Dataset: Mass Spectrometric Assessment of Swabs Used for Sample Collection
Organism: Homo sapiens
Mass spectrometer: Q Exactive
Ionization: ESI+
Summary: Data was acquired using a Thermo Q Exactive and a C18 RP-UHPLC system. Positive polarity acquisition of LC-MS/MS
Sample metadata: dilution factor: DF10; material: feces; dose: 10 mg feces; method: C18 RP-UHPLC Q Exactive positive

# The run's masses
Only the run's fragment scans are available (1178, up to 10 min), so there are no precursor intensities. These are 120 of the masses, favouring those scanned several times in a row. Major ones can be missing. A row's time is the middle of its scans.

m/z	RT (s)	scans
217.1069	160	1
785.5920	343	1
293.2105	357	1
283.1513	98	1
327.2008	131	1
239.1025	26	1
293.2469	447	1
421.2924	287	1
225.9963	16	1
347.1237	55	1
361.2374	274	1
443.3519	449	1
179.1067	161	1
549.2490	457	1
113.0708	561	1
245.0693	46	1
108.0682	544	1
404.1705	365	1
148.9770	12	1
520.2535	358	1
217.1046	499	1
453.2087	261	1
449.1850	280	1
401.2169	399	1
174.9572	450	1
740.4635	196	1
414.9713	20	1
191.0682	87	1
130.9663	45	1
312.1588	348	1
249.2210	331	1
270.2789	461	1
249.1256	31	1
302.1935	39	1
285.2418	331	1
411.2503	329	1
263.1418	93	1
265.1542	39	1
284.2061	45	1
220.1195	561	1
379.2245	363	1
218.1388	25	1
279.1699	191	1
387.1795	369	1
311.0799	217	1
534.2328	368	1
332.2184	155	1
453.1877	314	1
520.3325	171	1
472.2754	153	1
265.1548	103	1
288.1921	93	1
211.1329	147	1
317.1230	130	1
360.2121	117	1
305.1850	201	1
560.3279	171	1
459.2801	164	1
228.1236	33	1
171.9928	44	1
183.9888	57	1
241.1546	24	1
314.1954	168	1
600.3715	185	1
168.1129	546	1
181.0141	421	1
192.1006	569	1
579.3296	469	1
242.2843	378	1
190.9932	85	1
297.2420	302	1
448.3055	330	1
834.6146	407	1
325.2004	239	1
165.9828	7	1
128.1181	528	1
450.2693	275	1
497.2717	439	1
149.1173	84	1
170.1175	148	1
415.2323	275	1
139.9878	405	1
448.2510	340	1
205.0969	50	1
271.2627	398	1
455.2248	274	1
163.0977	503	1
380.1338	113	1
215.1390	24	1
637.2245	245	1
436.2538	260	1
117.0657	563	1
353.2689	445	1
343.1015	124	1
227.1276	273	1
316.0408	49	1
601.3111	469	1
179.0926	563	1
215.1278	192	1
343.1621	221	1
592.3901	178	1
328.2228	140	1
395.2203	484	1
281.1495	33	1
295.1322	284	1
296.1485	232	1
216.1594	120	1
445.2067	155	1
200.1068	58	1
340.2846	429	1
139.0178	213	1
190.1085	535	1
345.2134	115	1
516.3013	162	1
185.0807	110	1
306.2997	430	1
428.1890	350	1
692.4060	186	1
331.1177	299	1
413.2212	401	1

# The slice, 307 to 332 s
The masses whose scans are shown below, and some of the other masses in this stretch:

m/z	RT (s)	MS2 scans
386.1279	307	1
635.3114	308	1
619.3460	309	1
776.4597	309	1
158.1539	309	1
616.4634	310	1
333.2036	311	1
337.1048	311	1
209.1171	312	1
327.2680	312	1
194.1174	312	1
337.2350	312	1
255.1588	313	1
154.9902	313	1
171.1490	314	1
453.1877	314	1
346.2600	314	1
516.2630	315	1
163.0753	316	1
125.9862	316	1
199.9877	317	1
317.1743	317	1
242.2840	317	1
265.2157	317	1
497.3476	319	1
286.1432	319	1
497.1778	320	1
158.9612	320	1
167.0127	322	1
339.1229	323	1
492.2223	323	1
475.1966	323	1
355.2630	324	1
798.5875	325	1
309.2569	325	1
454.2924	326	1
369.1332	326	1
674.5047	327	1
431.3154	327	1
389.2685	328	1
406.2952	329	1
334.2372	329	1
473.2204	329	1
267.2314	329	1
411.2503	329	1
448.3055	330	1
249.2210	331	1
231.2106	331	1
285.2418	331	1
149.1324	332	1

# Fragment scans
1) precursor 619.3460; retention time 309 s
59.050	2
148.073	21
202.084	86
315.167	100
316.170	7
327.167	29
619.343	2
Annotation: Likely Stercobilinogen, CCC1C(=O)NC(Cc2[nH]c(Cc3[nH]c(CC4NC(=O)C(C)C4CC)c(C)c3CCC(=O)O)c(CCC(=O)O)c2C)C1C (C33H48N4O6, [M+Na]+). Confidence 0.77.
Peak formulas, by exact mass: 619.343 = C33H48N4NaO6+ (precursor); 202.084 = C10H13NNaO2+; 148.073 = C7H11NNaO+
Structure candidates for C33H48N4O6 [M+Na]+, most likely first: Stercobilinogen, CCC1C(=O)NC(Cc2[nH]c(Cc3[nH]c(CC4NC(=O)C(C)C4CC)c(C)c3CCC(=O)O)c(CCC(=O)O)c2C)C1C, p=77%; something else, p=23%

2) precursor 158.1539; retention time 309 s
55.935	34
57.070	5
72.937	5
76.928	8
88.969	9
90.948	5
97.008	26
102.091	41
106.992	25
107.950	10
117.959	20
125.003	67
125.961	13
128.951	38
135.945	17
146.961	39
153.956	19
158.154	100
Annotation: C9H20NO+; most likely C9H19NO as [M+H]+. No structure assigned. Some main peaks are unassigned, so the spectrum may be mixed.

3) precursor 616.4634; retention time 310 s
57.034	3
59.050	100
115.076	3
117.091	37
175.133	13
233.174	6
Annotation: Likely PPG (10), CC(O)COC(C)COC(C)COC(C)COC(C)COC(C)COC(C)COC(C)COC(C)COC(C)CO (C30H62O11, [M+NH4]+). Confidence 0.81. Likely class: Organooxygen compounds.
Peak formulas, by exact mass: 233.174 = C12H25O4+; 175.133 = C9H19O3+; 117.091 = C6H13O2+; 59.050 = C3H7O+
Structure candidates for C30H62O11 [M+NH4]+, most likely first: PPG (10), CC(O)COC(C)COC(C)COC(C)COC(C)COC(C)COC(C)COC(C)COC(C)COC(C)CO, p=81%; CC(O)COC(C)COC(C)COC(C)COC(C)COCC(C)OCC(C)OCC(C)OCC(C)OCC(C)O, p=6%; something else, p=13%

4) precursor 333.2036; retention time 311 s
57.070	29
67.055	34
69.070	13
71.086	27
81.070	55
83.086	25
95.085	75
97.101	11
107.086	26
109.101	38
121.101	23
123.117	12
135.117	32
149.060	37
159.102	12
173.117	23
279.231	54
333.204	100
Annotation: C18H30NaO4+; most likely C18H30O4 as [M+Na]+. No structure assigned. Confidence 0.95.
Peak formulas, by exact mass: 333.204 = C18H30NaO4+ (precursor); 173.117 = C9H17O3+; 159.102 = C8H15O3+; 149.060 = C9H9O2+; 135.117 = C10H15+; 123.117 = C9H15+; 121.101 = C9H13+; 109.101 = C8H13+; 107.086 = C8H11+; 97.101 = C7H13+; 95.085 = C7H11+; 83.086 = C6H11+; 81.070 = C6H9+; 71.086 = C5H11+; 69.070 = C5H9+; 67.055 = C5H7+; 57.070 = C4H9+

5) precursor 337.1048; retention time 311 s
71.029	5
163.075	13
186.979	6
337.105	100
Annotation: Ion formula probably C15H22KO6+. A better scan would help confirm this. Confidence 0.85.
Peak formulas, by exact mass: 337.105 = C15H22KO6+ (precursor); 163.075 = C10H11O2+

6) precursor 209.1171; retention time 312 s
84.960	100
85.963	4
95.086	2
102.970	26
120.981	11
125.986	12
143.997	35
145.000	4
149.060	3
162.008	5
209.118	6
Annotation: The ion is C12H17O3+. A better scan would help confirm this. Some main peaks are unassigned, so the spectrum may be mixed.

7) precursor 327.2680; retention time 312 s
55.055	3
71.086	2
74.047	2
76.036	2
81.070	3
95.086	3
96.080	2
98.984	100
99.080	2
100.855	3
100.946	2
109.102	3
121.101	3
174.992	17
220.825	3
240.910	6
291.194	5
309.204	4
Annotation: Ion formula probably C23H35O+. A better scan would help confirm this. Some main peaks are unassigned, so the spectrum may be mixed.

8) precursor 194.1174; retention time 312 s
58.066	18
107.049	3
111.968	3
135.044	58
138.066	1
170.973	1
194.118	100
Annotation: Tentatively (4-carboxyphenyl)methyl-trimethylazanium, C[N+](C)(C)Cc1ccc(C(=O)O)cc1 or a related isomer (C11H16NO2, [M]+). Confidence 0.52.
Peak formulas, by exact mass: 194.118 = C11H16NO2+ (precursor); 135.044 = C8H7O2+ loss of C3H9N; 107.049 = C7H7O+ loss of C4H9NO; 58.066 = C3H8N+
Structure candidates for C11H16NO2 [M]+, most likely first: (4-carboxyphenyl)methyl-trimethylazanium, C[N+](C)(C)Cc1ccc(C(=O)O)cc1, p=49%; (3-carboxyphenyl)methyl-trimethylazanium, C[N+](C)(C)Cc1cccc(C(=O)O)c1, p=6%; something else, p=45%

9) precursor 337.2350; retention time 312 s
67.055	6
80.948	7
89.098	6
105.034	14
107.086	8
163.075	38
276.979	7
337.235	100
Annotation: The ion is C18H34NaO4+. A better scan would help confirm this.

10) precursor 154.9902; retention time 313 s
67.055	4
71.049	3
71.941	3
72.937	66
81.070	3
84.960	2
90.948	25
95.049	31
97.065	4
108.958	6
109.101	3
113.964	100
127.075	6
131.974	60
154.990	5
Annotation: Reads as inorganic or metal-containing ion. Confidence 0.80.

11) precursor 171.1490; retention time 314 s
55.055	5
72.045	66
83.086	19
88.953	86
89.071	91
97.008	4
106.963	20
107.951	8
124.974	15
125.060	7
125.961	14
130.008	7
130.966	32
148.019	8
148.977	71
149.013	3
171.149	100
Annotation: C9H19N2O+; most likely C9H18N2O as [M+H]+. No structure assigned.

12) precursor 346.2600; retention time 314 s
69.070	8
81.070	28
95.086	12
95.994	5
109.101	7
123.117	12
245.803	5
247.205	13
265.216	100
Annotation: Ion formula probably C18H36NO5+. A better scan would help confirm this. Confidence 0.66.
Peak formulas, by exact mass: 265.216 = C17H29O2+; 247.205 = C17H27O+; 123.117 = C9H15+; 109.101 = C8H13+; 95.086 = C7H11+; 81.070 = C6H9+; 69.070 = C5H9+

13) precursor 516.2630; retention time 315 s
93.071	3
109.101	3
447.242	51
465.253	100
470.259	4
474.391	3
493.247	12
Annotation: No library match. Candidate ion formulas, none certain: C25H42NO8S+, score 0.78.

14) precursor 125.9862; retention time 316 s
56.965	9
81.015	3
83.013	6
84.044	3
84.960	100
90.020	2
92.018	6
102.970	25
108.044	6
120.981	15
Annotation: Reads as calcium adduct ion (CaC3H4NO2+). Confidence 0.65.

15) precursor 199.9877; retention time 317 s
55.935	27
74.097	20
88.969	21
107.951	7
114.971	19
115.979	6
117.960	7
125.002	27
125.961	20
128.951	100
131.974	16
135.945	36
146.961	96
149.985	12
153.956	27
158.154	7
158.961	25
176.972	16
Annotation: Reads as inorganic or metal-containing ion. Confidence 0.80.

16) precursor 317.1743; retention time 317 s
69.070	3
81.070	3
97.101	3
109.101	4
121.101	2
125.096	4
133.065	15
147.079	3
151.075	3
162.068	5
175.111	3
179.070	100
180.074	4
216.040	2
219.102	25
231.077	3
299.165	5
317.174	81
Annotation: C19H25O4+; most likely C19H24O4 as [M+H]+. No structure assigned. Confidence 0.84.
Peak formulas, by exact mass: 317.174 = C19H25O4+ (precursor); 299.165 = C19H23O3+ loss of H2O; 219.102 = C13H15O3+ loss of C6H10O; 179.070 = C10H11O3+; 133.065 = C9H9O+; 125.096 = C8H13O+

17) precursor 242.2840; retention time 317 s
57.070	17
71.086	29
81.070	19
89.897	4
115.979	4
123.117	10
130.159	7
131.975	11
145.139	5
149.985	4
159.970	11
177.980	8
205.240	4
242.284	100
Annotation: The ion is C16H36N+.

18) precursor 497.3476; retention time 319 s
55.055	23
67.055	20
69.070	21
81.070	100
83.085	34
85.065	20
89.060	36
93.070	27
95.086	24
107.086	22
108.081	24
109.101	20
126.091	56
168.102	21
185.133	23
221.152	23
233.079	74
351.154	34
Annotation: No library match. Formula: undetermined. Fragments with one fitting formula: 109.101 C8H13+, 108.081 C7H10N+, 107.086 C8H11+, 95.086 C7H11+, 93.070 C7H9+, 89.060 C4H9O2+, 85.065 C5H9O+, 83.085 C6H11+, 81.070 C6H9+, 69.070 C5H9+, 67.055 C5H7+, 55.055 C4H7+. Possible markers: 89.060 (polyethylene glycol unit).

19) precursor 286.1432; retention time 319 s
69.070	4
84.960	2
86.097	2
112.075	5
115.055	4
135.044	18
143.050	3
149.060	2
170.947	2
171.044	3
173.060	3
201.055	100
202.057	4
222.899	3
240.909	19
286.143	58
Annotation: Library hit: Piperine; C17H19NO3; [M+H]+; O=C(C=CC=Cc1ccc2c(c1)OCO2)N1CCCCC1.
Peak formulas, by exact mass: 286.143 = C17H20NO3+ (precursor); 201.055 = C12H9O3+ (*C(=O)C=CC=Cc1ccc2c(c1)OCO2); 173.060 = C11H9O2+ (*C=CC=Cc1ccc2c(c1)OCO2); 171.044 = C11H7O2+; 143.050 = C10H7O+; 135.044 = C8H7O2+; 115.055 = C9H7+; 112.075 = C6H10NO+ (*C(=O)N1CCCCC1); 86.097 = C5H12N+ (*N1CCCCC1)

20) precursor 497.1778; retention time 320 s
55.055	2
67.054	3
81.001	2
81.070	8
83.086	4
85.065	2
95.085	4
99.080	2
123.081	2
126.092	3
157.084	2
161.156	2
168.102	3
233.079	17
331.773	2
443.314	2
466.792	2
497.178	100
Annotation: Ion formula probably C25H30NaO9+. A better scan would help confirm this. Confidence 0.77.
Peak formulas, by exact mass: 497.178 = C25H30NaO9+ (precursor); 233.079 = C11H14NaO4+; 157.084 = C6H14NaO3+; 123.081 = C8H11O+; 99.080 = C6H11O+; 95.085 = C7H11+; 85.065 = C5H9O+; 83.086 = C6H11+; 81.070 = C6H9+; 67.054 = C5H7+; 55.055 = C4H7+

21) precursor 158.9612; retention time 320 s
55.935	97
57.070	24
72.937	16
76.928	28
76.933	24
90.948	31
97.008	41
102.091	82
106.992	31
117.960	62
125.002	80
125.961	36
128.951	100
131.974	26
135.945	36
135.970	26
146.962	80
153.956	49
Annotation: Reads as inorganic or metal-containing ion. Confidence 0.80.

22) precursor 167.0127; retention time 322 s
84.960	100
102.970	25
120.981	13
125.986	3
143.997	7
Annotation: Reads as inorganic or metal-containing ion. Confidence 0.80.

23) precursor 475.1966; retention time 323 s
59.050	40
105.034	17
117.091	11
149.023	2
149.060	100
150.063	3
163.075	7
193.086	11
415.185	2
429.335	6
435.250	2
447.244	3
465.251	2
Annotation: C25H31O9+; most likely C25H30O9 as [M+H]+. No structure assigned. A better scan would help confirm this. Confidence 0.73.
Peak formulas, by exact mass: 193.086 = C11H13O3+; 163.075 = C10H11O2+; 149.060 = C9H9O2+; 117.091 = C6H13O2+; 105.034 = C7H5O+; 59.050 = C3H7O+

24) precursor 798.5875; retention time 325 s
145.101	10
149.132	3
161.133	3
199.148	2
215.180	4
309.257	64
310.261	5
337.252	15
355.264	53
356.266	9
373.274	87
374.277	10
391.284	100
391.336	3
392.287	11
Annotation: [2M+NH4]+ of C24H38O4; probably 12-Ketolithocholic acid, CC(CCC(=O)O)C1CCC2C3CCC4CC(O)CCC4(C)C3CC(=O)C12C or a near isomer. Another ion of the same compound would help confirm this. Confidence 0.77.
Peak formulas, by exact mass: 391.284 = C24H39O4+; 373.274 = C24H37O3+; 355.264 = C24H35O2+; 337.252 = C24H33O+; 309.257 = C23H33+; 145.101 = C11H13+

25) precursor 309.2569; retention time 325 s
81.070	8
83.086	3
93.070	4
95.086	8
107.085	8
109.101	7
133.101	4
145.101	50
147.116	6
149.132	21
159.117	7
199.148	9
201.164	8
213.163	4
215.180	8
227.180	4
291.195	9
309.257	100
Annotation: Ion formula probably C23H33+. Confidence 0.58.
Peak formulas, by exact mass: 309.257 = C23H33+ (precursor); 227.180 = C17H23+ loss of C6H10; 215.180 = C16H23+ loss of C7H10; 213.163 = C16H21+ loss of C7H12; 201.164 = C15H21+; 199.148 = C15H19+; 159.117 = C12H15+; 149.132 = C11H17+; 147.116 = C11H15+; 145.101 = C11H13+; 133.101 = C10H13+; 109.101 = C8H13+; 107.085 = C8H11+; 95.086 = C7H11+; 93.070 = C7H9+; 83.086 = C6H11+; 81.070 = C6H9+

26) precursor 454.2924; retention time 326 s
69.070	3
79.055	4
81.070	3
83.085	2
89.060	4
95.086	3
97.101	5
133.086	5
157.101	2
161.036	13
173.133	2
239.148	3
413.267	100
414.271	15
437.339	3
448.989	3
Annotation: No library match. Candidate ion formulas, none certain: C21H45NO7P+, score 0.64. Top candidate: [M+H]+ of C21H44NO7P. If C21H45NO7P+: assigned product ions: 413.267 C19H42O7P+, 161.036 C6H10O3P+, 133.086 C6H13O3+, 97.101 C7H13+, 89.060 C4H9O2+, 79.055 C6H7+.

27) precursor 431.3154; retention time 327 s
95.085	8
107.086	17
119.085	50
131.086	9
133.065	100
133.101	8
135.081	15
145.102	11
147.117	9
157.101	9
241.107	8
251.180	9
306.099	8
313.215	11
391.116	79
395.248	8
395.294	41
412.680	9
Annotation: Ion formula probably C27H43O4+. Confidence 0.82.
Peak formulas, by exact mass: 395.294 = C27H39O2+ loss of 2 H2O; 313.215 = C21H29O2+; 157.101 = C12H13+; 147.117 = C11H15+; 145.102 = C11H13+; 135.081 = C9H11O+; 133.101 = C10H13+; 133.065 = C9H9O+; 131.086 = C10H11+; 119.085 = C9H11+; 107.086 = C8H11+; 95.085 = C7H11+

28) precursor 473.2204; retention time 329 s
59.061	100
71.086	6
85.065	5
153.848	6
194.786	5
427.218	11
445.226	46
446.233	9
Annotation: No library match. Candidate ion formulas, none certain: C32H29N2O2+, score 0.09. Precursor loses CO to 445.226. Fragments with one fitting formula: 85.065 C5H9O+, 71.086 C5H11+, 59.061 C2H7N2+.

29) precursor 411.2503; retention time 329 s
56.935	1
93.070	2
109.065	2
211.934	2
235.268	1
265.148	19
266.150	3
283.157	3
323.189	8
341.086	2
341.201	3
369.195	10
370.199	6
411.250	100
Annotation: The ion is C24H36NaO4+. Another ion of the same compound would help confirm this.

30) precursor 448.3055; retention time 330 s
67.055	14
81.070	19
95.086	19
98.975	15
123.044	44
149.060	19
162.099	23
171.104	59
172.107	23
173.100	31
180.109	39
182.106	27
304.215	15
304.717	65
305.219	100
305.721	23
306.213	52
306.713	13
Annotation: The ion is C26H42NO5+. Some main peaks are unassigned, so the spectrum may be mixed.

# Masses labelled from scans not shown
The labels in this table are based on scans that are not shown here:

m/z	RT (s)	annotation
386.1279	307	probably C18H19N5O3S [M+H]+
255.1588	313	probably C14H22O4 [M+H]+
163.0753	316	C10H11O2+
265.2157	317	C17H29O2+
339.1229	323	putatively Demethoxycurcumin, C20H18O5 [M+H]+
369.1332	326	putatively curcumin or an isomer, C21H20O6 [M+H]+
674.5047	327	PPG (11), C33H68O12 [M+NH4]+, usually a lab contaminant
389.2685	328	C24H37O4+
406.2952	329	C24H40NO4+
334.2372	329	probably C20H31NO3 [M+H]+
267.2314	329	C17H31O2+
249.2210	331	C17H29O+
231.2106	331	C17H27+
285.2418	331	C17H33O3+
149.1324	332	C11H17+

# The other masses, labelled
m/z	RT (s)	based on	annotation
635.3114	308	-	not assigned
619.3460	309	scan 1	likely Stercobilinogen, C33H48N4O6 [M+Na]+
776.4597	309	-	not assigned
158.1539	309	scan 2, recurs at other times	probably C9H19NO [M+H]+ (the spectrum may be mixed) (perhaps background, or a peak's tail)
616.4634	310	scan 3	likely PPG (10), C30H62O11 [M+NH4]+, usually a lab contaminant
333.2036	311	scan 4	probably C18H30O4 [M+Na]+
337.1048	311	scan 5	tentatively C15H22KO6+
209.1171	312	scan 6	probably C12H17O3+ (the spectrum may be mixed)
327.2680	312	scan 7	tentatively C23H35O+ (the spectrum may be mixed)
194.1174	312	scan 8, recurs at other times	tentatively (4-carboxyphenyl)methyl-trimethylazanium or an isomer, C11H16NO2 [M]+, usually a lab contaminant (perhaps background, or a peak's tail)
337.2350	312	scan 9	probably C18H34NaO4+
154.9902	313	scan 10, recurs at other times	probably an inorganic or metal-containing ion (perhaps background, or a peak's tail)
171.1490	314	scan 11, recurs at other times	probably C9H18N2O [M+H]+ (perhaps background, or a peak's tail)
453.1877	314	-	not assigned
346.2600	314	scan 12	tentatively C18H36NO5+
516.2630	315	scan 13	not assigned
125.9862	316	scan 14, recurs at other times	probably a calcium adduct ion (perhaps background, or a peak's tail)
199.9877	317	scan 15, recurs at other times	probably an inorganic or metal-containing ion (perhaps background, or a peak's tail)
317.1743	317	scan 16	probably C19H24O4 [M+H]+
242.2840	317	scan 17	probably C16H36N+
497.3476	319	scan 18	not assigned
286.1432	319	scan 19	putatively Piperine, C17H19NO3 [M+H]+
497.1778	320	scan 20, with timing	probably [M+Na]+ of the molecule that gives 475.1966 (C25H30O9)
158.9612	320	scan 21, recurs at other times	probably an inorganic or metal-containing ion (perhaps background, or a peak's tail)
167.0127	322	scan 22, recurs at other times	probably an inorganic or metal-containing ion (perhaps background, or a peak's tail)
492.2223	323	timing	probably [M+NH4]+ of the molecule that gives 475.1966 (C25H30O9)
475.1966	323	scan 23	probably C25H30O9 [M+H]+
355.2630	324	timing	probably [M+H-2H2O]+ of the molecule that gives 798.5875 (likely 12-Ketolithocholic acid or an isomer)
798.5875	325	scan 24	likely 12-Ketolithocholic acid or an isomer, C24H38O4 [2M+NH4]+
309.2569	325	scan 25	tentatively C23H33+
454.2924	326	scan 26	not assigned
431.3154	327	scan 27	tentatively C27H43O4+
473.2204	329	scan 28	not assigned
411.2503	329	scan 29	probably C24H36NaO4+
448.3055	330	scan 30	probably C26H42NO5+ (the spectrum may be mixed)

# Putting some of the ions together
- At 323 s, 3 masses probably come from one molecule, C25H30O9: 475.1966 [M+H]+, 497.1778 [M+Na]+ and 492.2223 [M+NH4]+.
- At 325 s, 2 masses probably come from one molecule, likely 12-Ketolithocholic acid or an isomer (C24H38O4): 798.5875 [2M+NH4]+ and 355.2630 [M+H-2H2O]+.